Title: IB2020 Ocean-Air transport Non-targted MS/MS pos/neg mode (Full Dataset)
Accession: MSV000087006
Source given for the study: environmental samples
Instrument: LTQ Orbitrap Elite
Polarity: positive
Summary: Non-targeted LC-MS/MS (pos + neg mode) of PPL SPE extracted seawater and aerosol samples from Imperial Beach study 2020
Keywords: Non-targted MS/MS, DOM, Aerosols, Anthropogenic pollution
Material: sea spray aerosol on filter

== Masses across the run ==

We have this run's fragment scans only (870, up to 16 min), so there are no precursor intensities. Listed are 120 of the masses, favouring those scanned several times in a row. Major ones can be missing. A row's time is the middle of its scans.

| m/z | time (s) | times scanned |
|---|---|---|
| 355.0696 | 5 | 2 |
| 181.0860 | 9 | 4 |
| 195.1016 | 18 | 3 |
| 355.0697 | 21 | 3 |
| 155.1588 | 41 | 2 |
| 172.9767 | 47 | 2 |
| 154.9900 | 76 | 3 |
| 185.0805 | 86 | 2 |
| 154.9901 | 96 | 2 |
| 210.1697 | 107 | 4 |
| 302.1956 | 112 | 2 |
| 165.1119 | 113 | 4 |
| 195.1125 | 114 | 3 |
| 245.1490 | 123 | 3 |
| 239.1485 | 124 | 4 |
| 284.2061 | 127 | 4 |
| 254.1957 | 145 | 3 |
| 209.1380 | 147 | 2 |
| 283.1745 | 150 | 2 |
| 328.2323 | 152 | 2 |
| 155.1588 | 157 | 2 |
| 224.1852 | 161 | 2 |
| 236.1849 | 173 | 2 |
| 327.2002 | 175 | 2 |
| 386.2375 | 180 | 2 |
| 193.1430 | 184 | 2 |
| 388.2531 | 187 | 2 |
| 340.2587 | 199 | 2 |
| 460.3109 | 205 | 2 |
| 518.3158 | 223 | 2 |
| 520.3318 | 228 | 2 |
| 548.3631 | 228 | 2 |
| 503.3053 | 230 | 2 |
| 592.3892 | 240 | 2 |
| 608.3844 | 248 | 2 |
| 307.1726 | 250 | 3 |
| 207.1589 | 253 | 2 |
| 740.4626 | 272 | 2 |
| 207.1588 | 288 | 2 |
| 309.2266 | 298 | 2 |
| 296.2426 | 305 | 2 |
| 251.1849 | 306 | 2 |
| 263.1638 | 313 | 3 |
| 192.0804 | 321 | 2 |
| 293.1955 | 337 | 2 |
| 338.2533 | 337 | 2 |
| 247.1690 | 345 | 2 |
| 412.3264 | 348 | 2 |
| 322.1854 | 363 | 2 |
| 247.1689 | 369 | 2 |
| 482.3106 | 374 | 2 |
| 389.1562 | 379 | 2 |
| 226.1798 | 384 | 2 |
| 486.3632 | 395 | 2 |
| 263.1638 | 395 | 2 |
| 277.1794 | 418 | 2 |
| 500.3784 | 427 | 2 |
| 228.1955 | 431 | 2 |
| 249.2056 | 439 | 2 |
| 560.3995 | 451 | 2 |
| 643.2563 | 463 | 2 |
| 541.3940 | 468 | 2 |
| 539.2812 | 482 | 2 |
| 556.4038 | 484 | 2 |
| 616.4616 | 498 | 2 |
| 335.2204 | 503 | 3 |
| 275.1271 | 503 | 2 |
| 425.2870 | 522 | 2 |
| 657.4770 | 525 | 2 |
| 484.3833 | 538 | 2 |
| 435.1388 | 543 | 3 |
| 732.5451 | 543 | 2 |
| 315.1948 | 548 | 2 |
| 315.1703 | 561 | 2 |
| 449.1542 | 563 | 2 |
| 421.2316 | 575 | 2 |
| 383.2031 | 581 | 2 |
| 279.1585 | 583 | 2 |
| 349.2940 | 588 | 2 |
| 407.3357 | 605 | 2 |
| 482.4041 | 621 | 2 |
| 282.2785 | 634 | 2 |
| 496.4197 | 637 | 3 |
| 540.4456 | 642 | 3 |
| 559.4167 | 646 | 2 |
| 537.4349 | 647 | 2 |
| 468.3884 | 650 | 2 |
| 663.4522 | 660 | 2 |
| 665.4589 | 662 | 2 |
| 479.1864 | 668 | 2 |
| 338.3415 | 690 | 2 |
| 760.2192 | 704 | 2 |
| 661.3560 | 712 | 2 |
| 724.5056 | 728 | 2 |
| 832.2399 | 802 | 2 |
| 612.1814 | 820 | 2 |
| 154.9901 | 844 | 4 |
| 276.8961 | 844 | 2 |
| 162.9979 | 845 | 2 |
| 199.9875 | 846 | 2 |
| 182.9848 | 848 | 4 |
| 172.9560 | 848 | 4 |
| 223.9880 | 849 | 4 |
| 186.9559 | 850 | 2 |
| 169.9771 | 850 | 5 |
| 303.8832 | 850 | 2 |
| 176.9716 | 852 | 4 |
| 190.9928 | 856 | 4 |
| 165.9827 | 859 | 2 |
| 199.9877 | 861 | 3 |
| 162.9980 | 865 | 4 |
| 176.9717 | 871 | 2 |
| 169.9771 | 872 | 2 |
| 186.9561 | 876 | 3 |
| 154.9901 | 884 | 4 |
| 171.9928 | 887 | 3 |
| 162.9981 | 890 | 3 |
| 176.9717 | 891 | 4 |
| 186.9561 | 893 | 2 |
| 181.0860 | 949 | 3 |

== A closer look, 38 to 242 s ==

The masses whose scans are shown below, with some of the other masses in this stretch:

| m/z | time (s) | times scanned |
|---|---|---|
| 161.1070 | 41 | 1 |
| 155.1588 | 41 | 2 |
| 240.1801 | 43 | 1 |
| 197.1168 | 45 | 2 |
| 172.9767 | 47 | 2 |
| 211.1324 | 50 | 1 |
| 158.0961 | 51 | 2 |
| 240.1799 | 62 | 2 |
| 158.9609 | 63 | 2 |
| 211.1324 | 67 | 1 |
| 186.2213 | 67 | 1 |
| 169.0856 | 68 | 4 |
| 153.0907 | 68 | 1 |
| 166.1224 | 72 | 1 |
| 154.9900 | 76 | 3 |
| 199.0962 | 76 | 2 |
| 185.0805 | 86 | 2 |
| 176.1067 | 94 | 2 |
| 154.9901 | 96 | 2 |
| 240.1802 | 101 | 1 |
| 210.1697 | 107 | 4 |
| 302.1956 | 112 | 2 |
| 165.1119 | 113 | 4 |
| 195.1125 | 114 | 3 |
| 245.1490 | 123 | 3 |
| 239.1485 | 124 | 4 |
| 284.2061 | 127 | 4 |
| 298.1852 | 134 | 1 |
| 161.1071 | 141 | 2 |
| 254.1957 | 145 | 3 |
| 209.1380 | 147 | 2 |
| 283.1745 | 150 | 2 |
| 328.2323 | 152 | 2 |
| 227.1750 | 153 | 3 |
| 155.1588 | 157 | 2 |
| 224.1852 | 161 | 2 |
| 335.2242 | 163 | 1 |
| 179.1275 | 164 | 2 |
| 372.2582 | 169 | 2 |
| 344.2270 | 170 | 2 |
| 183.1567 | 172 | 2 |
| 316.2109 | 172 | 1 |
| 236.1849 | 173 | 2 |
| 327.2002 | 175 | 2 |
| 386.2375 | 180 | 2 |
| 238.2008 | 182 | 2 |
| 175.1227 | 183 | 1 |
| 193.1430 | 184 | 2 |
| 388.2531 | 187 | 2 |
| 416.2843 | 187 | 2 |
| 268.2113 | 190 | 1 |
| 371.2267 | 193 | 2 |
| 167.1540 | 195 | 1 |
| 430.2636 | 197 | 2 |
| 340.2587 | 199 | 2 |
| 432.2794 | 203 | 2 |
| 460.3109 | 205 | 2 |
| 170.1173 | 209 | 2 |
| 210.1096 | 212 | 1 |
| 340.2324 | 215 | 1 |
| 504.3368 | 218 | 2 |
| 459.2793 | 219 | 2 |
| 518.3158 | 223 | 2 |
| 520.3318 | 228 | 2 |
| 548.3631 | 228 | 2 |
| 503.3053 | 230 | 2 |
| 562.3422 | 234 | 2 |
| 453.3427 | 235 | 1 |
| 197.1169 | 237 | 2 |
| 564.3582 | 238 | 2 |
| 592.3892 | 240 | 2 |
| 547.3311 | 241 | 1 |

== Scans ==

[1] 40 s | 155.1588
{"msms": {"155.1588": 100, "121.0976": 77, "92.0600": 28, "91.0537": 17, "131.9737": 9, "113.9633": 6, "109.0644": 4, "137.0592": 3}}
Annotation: Not annotated.

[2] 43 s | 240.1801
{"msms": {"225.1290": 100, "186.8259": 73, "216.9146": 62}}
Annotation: Composition C10H26NO5+; not identified further. A better scan would help confirm this.

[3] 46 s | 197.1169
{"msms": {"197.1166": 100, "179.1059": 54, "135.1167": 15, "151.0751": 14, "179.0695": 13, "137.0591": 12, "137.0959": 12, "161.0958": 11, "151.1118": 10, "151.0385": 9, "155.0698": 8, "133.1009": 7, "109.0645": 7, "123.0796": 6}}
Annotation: Tentatively Loliolide, CC1(C)CC(O)CC2(C)OC(=O)C=C12 or a related isomer (C11H16O3, [M+H]+). Estimated probability 0.53.
Annotated peaks:
109.0645 = C7H9O+ (C4H8O2 lost)
123.0796 = C8H11O+ (C3H6O2 lost)
133.1009 = C10H13+ (CH2O2 + H2O lost)
135.1167 = C10H15+ (CH2O3 lost)
137.0591 = C8H9O2+ (C3H8O lost)
137.0959 = C9H13O+ (C2H4O2 lost)
151.0751 = C9H11O2+ (C2H6O lost)
151.1118 = C10H15O+ (CH2O2 lost)
155.0698 = C8H11O3+ (C3H6 lost)
161.0958 = C11H13O+ (2 H2O lost)
179.1059 = C11H15O2+ (H2O lost)
197.1166 = C11H17O3+ precursor
Ranked candidates for C11H16O3 [M+H]+:
0.24 Loliolide, CC1(C)CC(O)CC2(C)OC(=O)C=C12
0.76 something else

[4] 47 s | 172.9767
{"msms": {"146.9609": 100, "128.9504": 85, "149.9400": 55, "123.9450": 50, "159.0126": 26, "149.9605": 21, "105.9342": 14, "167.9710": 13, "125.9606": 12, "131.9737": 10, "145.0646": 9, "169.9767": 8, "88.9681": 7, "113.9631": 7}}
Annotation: Likely inorganic or metal-containing ion. Estimated probability 0.80.

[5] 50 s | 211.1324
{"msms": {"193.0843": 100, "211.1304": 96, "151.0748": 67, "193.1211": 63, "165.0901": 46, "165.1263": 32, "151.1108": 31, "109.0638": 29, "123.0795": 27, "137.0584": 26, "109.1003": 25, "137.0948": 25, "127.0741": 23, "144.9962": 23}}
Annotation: Composition C12H19O3+; not identified further. Estimated probability 0.99.
Annotated peaks:
109.0638 = C7H9O+
109.1003 = C8H13+
123.0795 = C8H11O+ (C4H8O2 lost)
127.0741 = C7H11O2+ (C5H8O lost)
137.0584 = C8H9O2+ (C4H10O lost)
137.0948 = C9H13O+ (C3H6O2 lost)
151.0748 = C9H11O2+ (C3H8O lost)
151.1108 = C10H15O+ (C2H4O2 lost)
165.0901 = C10H13O2+ (C2H6O lost)
165.1263 = C11H17O+ (CH2O2 lost)
193.1211 = C12H17O2+ (H2O lost)
211.1304 = C12H19O3+ precursor
Ranked candidates for C12H18O3 [M+H]+:
0.22 3-[(E)-oct-1-enyl]oxolane-2,5-dione, CCCCCCC=CC1CC(=O)OC1=O
0.11 Dihydro-3-(2-octenyl)-2,5-furandione, CCCCCC=CCC1CC(=O)OC1=O
0.06 3-oct-3-en-2-yloxolane-2,5-dione, CCCCC=CC(C)C1CC(=O)OC1=O
0.61 something else

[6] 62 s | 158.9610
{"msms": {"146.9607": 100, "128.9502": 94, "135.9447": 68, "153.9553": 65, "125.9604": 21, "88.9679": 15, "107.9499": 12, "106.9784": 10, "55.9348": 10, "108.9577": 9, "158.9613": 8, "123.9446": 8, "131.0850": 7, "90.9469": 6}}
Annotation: Likely inorganic or metal-containing ion. Estimated probability 0.80.

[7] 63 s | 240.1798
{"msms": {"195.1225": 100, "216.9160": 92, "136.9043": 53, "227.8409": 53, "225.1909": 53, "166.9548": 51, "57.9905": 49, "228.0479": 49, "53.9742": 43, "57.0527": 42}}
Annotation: Composition C10H26NO5+; not identified further. A better scan would help confirm this.

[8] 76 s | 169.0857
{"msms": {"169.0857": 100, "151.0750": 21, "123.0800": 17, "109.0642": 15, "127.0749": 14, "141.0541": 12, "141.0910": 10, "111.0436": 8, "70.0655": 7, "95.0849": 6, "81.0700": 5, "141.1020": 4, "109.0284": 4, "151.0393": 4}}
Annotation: Neutral losses: H2O to 151.0750, C2H2O to 127.0749, CH2O2 to 123.0800, C2H4O2 to 109.0642. Low-mass fragments fit 151.0750 C9H11O2+, 141.0910 C8H13O2+, 141.0541 C7H9O3+, 127.0749 C7H11O2+, 123.0800 C8H11O+, 111.0436 C6H7O2+, 109.0642 C7H9O+, 109.0284 C6H5O2+, 95.0849 C7H11+, 81.0700 C6H9+.

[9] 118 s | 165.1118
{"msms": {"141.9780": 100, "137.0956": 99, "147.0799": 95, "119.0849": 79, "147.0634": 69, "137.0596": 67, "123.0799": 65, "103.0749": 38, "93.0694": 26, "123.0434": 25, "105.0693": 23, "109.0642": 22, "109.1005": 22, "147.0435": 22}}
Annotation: Composition C7H17O4+; not identified further. A better scan would help confirm this.

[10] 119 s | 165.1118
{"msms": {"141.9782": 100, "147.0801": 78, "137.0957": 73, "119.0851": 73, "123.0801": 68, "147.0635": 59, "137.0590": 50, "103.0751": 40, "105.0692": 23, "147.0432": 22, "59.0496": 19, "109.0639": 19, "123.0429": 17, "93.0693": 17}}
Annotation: Composition C7H17O4+; not identified further. A better scan would help confirm this.

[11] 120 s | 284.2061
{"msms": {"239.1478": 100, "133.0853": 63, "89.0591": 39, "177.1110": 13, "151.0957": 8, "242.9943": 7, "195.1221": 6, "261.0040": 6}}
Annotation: Likely formula C12H26O6 ([M+NH4]+, ion C12H30NO6+). Estimated probability 0.90. Class: Organooxygen compounds.
Annotated peaks:
89.0591 = C4H9O2+
133.0853 = C6H13O3+
151.0957 = C6H15O4+
195.1221 = C8H19O5+ (C4H11NO lost)
239.1478 = C10H23O6+ (C2H7N lost)
Ranked candidates for C12H26O6 [M+NH4]+:
0.51 3,6,9,12,15-Pentaoxaheptadecan-1-ol, CCOCCOCCOCCOCCOCCO
0.49 something else

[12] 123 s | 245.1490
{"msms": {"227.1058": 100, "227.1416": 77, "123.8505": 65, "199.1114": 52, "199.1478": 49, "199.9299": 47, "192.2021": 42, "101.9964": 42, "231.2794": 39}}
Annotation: Composition C11H21N2O4+; not identified further. A better scan would help confirm this.

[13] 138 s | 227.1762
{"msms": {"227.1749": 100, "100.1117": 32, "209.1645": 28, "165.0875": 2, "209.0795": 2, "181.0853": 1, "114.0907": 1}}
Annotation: Neutral losses: H2O to 209.1645. Low-mass fragments fit 100.1117 C6H14N+.

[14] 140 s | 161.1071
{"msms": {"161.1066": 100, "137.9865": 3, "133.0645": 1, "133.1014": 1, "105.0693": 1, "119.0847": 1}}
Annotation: Best ion formula, uncertain: C10H13N2+.

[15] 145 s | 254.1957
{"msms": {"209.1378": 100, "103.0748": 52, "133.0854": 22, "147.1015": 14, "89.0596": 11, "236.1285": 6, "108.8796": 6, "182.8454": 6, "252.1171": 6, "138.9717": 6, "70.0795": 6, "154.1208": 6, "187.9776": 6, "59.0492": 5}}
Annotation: Likely formula C11H24O5 ([M+NH4]+, ion C11H28NO5+). Estimated probability 0.77. Class: Organooxygen compounds. A better scan would help confirm this.
Annotated peaks:
59.0492 = C3H7O+
89.0596 = C4H9O2+
103.0748 = C5H11O2+
133.0854 = C6H13O3+
209.1378 = C9H21O5+ (C2H7N lost)
Ranked candidates for C11H24O5 [M+NH4]+:
0.11 1-[2-[2-(2-ethoxyethoxy)ethoxy]ethoxy]-2-methoxyethane, CCOCCOCCOCCOCCOC
0.89 something else

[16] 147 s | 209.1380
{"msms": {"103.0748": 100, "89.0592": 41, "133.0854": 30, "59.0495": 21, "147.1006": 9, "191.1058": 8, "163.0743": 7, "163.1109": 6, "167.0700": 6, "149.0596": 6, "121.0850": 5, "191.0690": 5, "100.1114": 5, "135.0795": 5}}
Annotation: Likely COCCOCCOCCOCCO (C9H20O5, [M+H]+). Estimated probability 0.79. Class: Organooxygen compounds.
Annotated peaks:
59.0495 = C3H7O+
89.0592 = C4H9O2+
103.0748 = C5H11O2+
121.0850 = C5H13O3+ (C4H8O2 lost)
133.0854 = C6H13O3+ (C3H8O2 lost)
147.1006 = C7H15O3+ (C2H6O2 lost)
Ranked candidates for C9H20O5 [M+H]+:
0.79 COCCOCCOCCOCCO
0.21 something else

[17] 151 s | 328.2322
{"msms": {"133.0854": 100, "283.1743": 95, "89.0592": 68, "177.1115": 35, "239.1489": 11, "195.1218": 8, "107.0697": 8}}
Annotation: [M+NH4]+ of C14H30O7; best candidate, uncertain: CCOCCOCCOCCOCCOCCOCCO. Estimated probability 0.63. Class: Organooxygen compounds.
Annotated peaks:
89.0592 = C4H9O2+
107.0697 = C4H11O3+
133.0854 = C6H13O3+
177.1115 = C8H17O4+
195.1218 = C8H19O5+
239.1489 = C10H23O6+ (C4H11NO lost)
283.1743 = C12H27O7+ (C2H7N lost)
Ranked candidates for C14H30O7 [M+NH4]+:
0.63 CCOCCOCCOCCOCCOCCOCCO
0.37 something else

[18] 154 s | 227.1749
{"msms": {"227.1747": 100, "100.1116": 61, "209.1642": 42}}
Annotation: [M+H]+ of C12H22N2O2; best candidate, uncertain: 1,8-diazacyclotetradecane-2,7-dione, O=C1CCCCC(=O)NCCCCCCN1. Estimated probability 0.64.
Annotated peaks:
100.1116 = C6H14N+
209.1642 = C12H21N2O+ (H2O lost)
227.1747 = C12H23N2O2+ precursor
Ranked candidates for C12H22N2O2 [M+H]+:
0.64 1,8-diazacyclotetradecane-2,7-dione, O=C1CCCCC(=O)NCCCCCCN1
0.36 something else

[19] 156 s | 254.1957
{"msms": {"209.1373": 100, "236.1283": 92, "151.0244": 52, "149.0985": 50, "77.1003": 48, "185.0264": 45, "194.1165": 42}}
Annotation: Best ion formula, uncertain: C11H28NO5+. A better scan would help confirm this.

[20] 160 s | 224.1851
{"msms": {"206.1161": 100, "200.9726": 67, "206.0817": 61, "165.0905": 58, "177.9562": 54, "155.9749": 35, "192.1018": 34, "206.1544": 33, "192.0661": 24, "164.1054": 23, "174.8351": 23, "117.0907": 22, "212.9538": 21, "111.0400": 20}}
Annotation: Unassigned.

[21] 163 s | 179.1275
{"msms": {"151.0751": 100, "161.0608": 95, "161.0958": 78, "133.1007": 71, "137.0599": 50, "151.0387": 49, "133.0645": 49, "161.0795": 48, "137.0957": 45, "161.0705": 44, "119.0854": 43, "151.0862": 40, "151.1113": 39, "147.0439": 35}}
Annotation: Composition C8H19O4+; not identified further.

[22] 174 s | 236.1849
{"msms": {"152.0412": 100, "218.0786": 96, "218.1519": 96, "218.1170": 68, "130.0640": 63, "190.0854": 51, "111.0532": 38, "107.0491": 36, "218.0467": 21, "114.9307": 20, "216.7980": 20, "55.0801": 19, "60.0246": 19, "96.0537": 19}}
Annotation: Best ion formula, uncertain: C11H26NO4+. This ion alone may not settle the call.

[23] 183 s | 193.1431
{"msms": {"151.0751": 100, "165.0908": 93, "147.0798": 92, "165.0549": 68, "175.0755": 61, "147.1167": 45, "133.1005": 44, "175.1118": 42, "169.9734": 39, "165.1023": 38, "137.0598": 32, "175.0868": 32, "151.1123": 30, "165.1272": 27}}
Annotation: Not annotated.

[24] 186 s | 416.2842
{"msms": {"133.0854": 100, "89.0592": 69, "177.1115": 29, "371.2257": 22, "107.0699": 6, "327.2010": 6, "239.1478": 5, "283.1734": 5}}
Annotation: Likely formula C18H38O9 ([M+NH4]+, ion C18H42NO9+). Estimated probability 0.83. Class: Organooxygen compounds.
Annotated peaks:
89.0592 = C4H9O2+
107.0699 = C4H11O3+
133.0854 = C6H13O3+
177.1115 = C8H17O4+
239.1478 = C10H23O6+
283.1734 = C12H27O7+
327.2010 = C14H31O8+ (C4H11NO lost)
371.2257 = C16H35O9+ (C2H7N lost)
Ranked candidates for C18H38O9 [M+NH4]+:
0.41 3,6,9,12,15,18,21,24-octaoxahexacosan-1-ol, CCOCCOCCOCCOCCOCCOCCOCCOCCO
0.59 something else

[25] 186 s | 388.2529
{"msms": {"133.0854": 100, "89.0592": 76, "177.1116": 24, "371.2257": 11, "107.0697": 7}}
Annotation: Likely Octaethylene glycol, OCCOCCOCCOCCOCCOCCOCCOCCO (C16H34O9, [M+NH4]+). Estimated probability 0.89. Class: Organooxygen compounds.
Annotated peaks:
89.0592 = C4H9O2+
107.0697 = C4H11O3+
133.0854 = C6H13O3+
177.1116 = C8H17O4+
371.2257 = C16H35O9+ (NH3 lost)
Ranked candidates for C16H34O9 [M+NH4]+:
0.89 Octaethylene glycol, OCCOCCOCCOCCOCCOCCOCCOCCO
0.11 something else

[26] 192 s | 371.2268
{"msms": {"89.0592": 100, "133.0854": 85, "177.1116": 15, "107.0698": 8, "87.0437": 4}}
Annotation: [M+H]+ of C16H34O9; best candidate, uncertain: Octaethylene glycol, OCCOCCOCCOCCOCCOCCOCCOCCO. Estimated probability 0.57. Class: Organooxygen compounds.
Annotated peaks:
87.0437 = C4H7O2+
89.0592 = C4H9O2+
107.0698 = C4H11O3+
133.0854 = C6H13O3+
177.1116 = C8H17O4+
Ranked candidates for C16H34O9 [M+H]+:
0.57 Octaethylene glycol, OCCOCCOCCOCCOCCOCCOCCOCCO
0.43 something else

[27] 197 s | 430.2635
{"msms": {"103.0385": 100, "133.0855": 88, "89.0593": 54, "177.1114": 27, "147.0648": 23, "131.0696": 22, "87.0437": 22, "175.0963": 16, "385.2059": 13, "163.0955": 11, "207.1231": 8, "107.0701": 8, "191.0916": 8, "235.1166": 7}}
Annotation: [M+NH4]+ of C18H36O10; best candidate, uncertain: CCOC(=O)COCCOCCOCCOCCOCCOCCOCCO. Estimated probability 0.69. Class: Carboxylic acids and derivatives.
Annotated peaks:
87.0437 = C4H7O2+
89.0593 = C4H9O2+
103.0385 = C4H7O3+
107.0701 = C4H11O3+
131.0696 = C6H11O3+
133.0855 = C6H13O3+
147.0648 = C6H11O4+
163.0955 = C7H15O4+
175.0963 = C8H15O4+
177.1114 = C8H17O4+
191.0916 = C8H15O5+
235.1166 = C10H19O6+
385.2059 = C16H33O10+ (C2H7N lost)
Ranked candidates for C18H36O10 [M+NH4]+:
0.69 CCOC(=O)COCCOCCOCCOCCOCCOCCOCCO
0.05 COC(=O)CCOCCOCCOCCOCCOCCOCCOCCO
0.26 something else

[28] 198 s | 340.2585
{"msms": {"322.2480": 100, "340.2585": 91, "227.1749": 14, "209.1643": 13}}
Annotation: Likely O=C1CCCCCNC(=O)CCCCCNC(=O)CCCCCN1 (C18H33N3O3, [M+H]+). Estimated probability 0.75. Class: Lactams.
Annotated peaks:
209.1643 = C12H21N2O+
227.1749 = C12H23N2O2+
322.2480 = C18H32N3O2+ (H2O lost)
340.2585 = C18H34N3O3+ precursor
Ranked candidates for C18H33N3O3 [M+H]+:
0.75 O=C1CCCCCNC(=O)CCCCCNC(=O)CCCCCN1
0.25 something else

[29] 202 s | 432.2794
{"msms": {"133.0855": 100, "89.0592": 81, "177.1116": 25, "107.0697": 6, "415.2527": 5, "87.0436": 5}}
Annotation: Likely Nonaethylene glycol, OCCOCCOCCOCCOCCOCCOCCOCCOCCO (C18H38O10, [M+NH4]+). Estimated probability 0.88. Class: Organooxygen compounds.
Annotated peaks:
87.0436 = C4H7O2+
89.0592 = C4H9O2+
107.0697 = C4H11O3+
133.0855 = C6H13O3+
177.1116 = C8H17O4+
415.2527 = C18H39O10+ (NH3 lost)
Ranked candidates for C18H38O10 [M+NH4]+:
0.88 Nonaethylene glycol, OCCOCCOCCOCCOCCOCCOCCOCCOCCO
0.12 something else

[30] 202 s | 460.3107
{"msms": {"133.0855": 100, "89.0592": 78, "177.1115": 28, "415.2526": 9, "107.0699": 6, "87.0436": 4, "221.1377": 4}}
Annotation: [M+NH4]+ of C20H42O10; best candidate, uncertain: PEG-10EO, CCOCCOCCOCCOCCOCCOCCOCCOCCOCCO. Estimated probability 0.54. Class: Organooxygen compounds.
Annotated peaks:
87.0436 = C4H7O2+
89.0592 = C4H9O2+
107.0699 = C4H11O3+
133.0855 = C6H13O3+
177.1115 = C8H17O4+
221.1377 = C10H21O5+
415.2526 = C18H39O10+ (C2H7N lost)
Ranked candidates for C20H42O10 [M+NH4]+:
0.54 PEG-10EO, CCOCCOCCOCCOCCOCCOCCOCCOCCOCCO
0.46 something else

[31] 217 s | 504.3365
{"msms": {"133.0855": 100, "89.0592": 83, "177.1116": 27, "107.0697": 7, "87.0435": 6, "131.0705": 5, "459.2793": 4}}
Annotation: [M+NH4]+ of C22H46O11; best candidate, uncertain: CCOCCOCCOCCOCCOCCOCCOCCOCCOCCOCCO. Estimated probability 0.64. Class: Organooxygen compounds.
Annotated peaks:
87.0435 = C4H7O2+
89.0592 = C4H9O2+
107.0697 = C4H11O3+
131.0705 = C6H11O3+
133.0855 = C6H13O3+
177.1116 = C8H17O4+
459.2793 = C20H43O11+ (C2H7N lost)
Ranked candidates for C22H46O11 [M+NH4]+:
0.64 CCOCCOCCOCCOCCOCCOCCOCCOCCOCCOCCO
0.03 OCCOCCOCCOCCOCCCCOCCOCCOCCOCCOCCO
0.33 something else

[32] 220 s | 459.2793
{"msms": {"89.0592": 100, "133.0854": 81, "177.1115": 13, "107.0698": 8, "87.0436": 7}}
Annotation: Likely decaethylene glycol, OCCOCCOCCOCCOCCOCCOCCOCCOCCOCCO (C20H42O11, [M+H]+). Estimated probability 0.72. Class: Organooxygen compounds.
Annotated peaks:
87.0436 = C4H7O2+
89.0592 = C4H9O2+
107.0698 = C4H11O3+
133.0854 = C6H13O3+
177.1115 = C8H17O4+
Ranked candidates for C20H42O11 [M+H]+:
0.72 decaethylene glycol, OCCOCCOCCOCCOCCOCCOCCOCCOCCOCCO
0.28 something else

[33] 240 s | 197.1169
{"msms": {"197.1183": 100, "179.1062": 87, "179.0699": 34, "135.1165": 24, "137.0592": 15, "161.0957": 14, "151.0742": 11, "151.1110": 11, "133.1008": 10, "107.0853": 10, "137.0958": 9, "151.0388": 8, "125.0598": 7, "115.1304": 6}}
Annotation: [M+H]+ of C11H16O3; probably Loliolide, CC1(C)CC(O)CC2(C)OC(=O)C=C12 or a near isomer. Estimated probability 0.81. Class: Benzofurans.
Annotated peaks:
107.0853 = C8H11+ (C3H6O3 lost)
125.0598 = C7H9O2+ (C4H8O lost)
133.1008 = C10H13+ (CH2O2 + H2O lost)
135.1165 = C10H15+ (CH2O3 lost)
137.0592 = C8H9O2+ (C3H8O lost)
137.0958 = C9H13O+ (C2H4O2 lost)
151.0742 = C9H11O2+ (C2H6O lost)
151.1110 = C10H15O+ (CH2O2 lost)
161.0957 = C11H13O+ (2 H2O lost)
179.1062 = C11H15O2+ (H2O lost)
197.1183 = C11H17O3+ precursor
Ranked candidates for C11H16O3 [M+H]+:
0.42 Loliolide, CC1(C)CC(O)CC2(C)OC(=O)C=C12
0.58 something else

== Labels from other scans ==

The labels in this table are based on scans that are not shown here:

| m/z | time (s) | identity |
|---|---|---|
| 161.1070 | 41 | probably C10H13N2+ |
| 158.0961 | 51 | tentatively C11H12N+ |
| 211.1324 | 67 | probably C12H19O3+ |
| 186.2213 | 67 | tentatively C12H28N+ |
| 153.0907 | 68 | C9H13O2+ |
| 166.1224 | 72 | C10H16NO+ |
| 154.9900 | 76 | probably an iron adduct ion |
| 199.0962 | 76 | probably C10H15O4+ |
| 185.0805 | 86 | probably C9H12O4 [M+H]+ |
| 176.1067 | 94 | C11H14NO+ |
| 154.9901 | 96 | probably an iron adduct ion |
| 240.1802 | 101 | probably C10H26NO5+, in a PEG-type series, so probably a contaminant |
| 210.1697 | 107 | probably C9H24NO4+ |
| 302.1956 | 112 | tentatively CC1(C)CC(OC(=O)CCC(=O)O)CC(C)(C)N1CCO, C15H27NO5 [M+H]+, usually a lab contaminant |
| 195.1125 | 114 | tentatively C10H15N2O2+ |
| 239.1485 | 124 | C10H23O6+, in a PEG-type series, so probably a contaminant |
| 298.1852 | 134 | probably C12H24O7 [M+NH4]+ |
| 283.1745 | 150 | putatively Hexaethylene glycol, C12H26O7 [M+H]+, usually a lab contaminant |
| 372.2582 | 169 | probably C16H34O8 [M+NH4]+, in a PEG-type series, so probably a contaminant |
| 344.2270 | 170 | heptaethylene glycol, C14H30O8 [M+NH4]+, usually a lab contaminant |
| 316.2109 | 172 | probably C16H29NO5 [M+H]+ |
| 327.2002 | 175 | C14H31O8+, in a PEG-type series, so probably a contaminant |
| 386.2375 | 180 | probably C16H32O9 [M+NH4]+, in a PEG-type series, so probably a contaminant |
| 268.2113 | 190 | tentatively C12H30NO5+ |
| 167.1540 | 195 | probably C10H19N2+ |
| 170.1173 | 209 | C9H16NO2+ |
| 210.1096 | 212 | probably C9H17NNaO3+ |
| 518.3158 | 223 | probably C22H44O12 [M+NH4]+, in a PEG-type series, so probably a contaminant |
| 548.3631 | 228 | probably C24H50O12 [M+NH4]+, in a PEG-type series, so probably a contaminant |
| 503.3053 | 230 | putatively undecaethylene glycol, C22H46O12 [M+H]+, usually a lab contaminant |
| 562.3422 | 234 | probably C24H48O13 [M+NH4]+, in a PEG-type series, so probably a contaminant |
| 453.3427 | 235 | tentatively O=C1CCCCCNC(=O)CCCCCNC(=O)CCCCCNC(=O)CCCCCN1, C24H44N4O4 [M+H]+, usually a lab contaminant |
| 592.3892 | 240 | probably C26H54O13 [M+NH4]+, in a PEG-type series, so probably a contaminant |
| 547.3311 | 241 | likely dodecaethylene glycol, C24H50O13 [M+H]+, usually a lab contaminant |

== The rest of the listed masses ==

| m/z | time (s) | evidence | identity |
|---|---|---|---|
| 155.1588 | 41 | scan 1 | unknown |
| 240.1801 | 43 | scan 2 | probably C10H26NO5+ |
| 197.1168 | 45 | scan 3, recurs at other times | tentatively Loliolide or an isomer, C11H16O3 [M+H]+ (perhaps background, or a peak's tail) |
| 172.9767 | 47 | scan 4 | probably an inorganic or metal-containing ion |
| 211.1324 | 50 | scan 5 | C12H19O3+ |
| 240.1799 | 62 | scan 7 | probably C10H26NO5+ |
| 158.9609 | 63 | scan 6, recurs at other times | probably an inorganic or metal-containing ion (perhaps background, or a peak's tail) |
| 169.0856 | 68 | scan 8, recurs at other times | unknown (perhaps background, or a peak's tail) |
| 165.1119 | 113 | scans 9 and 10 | probably C7H17O4+ |
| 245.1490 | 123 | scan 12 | probably C11H21N2O4+ |
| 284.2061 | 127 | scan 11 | probably C12H26O6 [M+NH4]+, in a PEG-type series, so probably a contaminant |
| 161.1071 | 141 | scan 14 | tentatively C10H13N2+ |
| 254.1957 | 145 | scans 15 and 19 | probably C11H24O5 [M+NH4]+ |
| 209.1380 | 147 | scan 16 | likely COCCOCCOCCOCCO, C9H20O5 [M+H]+, usually a lab contaminant |
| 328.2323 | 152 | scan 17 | tentatively CCOCCOCCOCCOCCOCCOCCO, C14H30O7 [M+NH4]+, usually a lab contaminant |
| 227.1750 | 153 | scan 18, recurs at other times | tentatively 1,8-diazacyclotetradecane-2,7-dione, C12H22N2O2 [M+H]+, usually a lab contaminant (perhaps background, or a peak's tail) |
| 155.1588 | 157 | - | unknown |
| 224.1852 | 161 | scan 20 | unknown |
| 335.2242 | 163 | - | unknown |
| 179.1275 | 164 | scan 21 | probably C8H19O4+ |
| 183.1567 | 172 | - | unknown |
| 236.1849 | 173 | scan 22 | tentatively C11H26NO4+ |
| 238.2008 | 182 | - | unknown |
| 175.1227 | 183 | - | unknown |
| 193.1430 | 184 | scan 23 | unknown |
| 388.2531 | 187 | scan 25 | likely Octaethylene glycol, C16H34O9 [M+NH4]+, usually a lab contaminant |
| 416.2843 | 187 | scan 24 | probably C18H38O9 [M+NH4]+, in a PEG-type series, so probably a contaminant |
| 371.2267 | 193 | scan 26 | tentatively Octaethylene glycol, C16H34O9 [M+H]+, usually a lab contaminant |
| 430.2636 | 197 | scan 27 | tentatively CCOC(=O)COCCOCCOCCOCCOCCOCCOCCO, C18H36O10 [M+NH4]+, usually a lab contaminant |
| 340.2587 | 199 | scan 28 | likely O=C1CCCCCNC(=O)CCCCCNC(=O)CCCCCN1, C18H33N3O3 [M+H]+, usually a lab contaminant |
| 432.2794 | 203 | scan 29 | likely Nonaethylene glycol, C18H38O10 [M+NH4]+, usually a lab contaminant |
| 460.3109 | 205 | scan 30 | tentatively PEG-10EO, C20H42O10 [M+NH4]+, usually a lab contaminant |
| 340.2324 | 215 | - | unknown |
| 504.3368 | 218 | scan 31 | tentatively CCOCCOCCOCCOCCOCCOCCOCCOCCOCCOCCO, C22H46O11 [M+NH4]+, usually a lab contaminant |
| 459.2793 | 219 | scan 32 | likely decaethylene glycol, C20H42O11 [M+H]+, usually a lab contaminant |
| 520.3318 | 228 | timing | probably [M+NH4]+ of the molecule that gives 503.3053 (putatively undecaethylene glycol), usually a lab contaminant |
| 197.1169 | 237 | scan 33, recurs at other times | likely Loliolide or an isomer, C11H16O3 [M+H]+ (perhaps background, or a peak's tail) |
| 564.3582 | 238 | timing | probably [M+NH4]+ of the molecule that gives 547.3311 (likely dodecaethylene glycol), usually a lab contaminant |

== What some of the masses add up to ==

- At 230 s, 2 masses probably come from one molecule, putatively undecaethylene glycol (C22H46O12), usually a lab contaminant: 503.3053 [M+H]+ and 520.3318 [M+NH4]+.
- At 241 s, 2 masses probably come from one molecule, likely dodecaethylene glycol (C24H50O13), usually a lab contaminant: 547.3311 [M+H]+ and 564.3582 [M+NH4]+.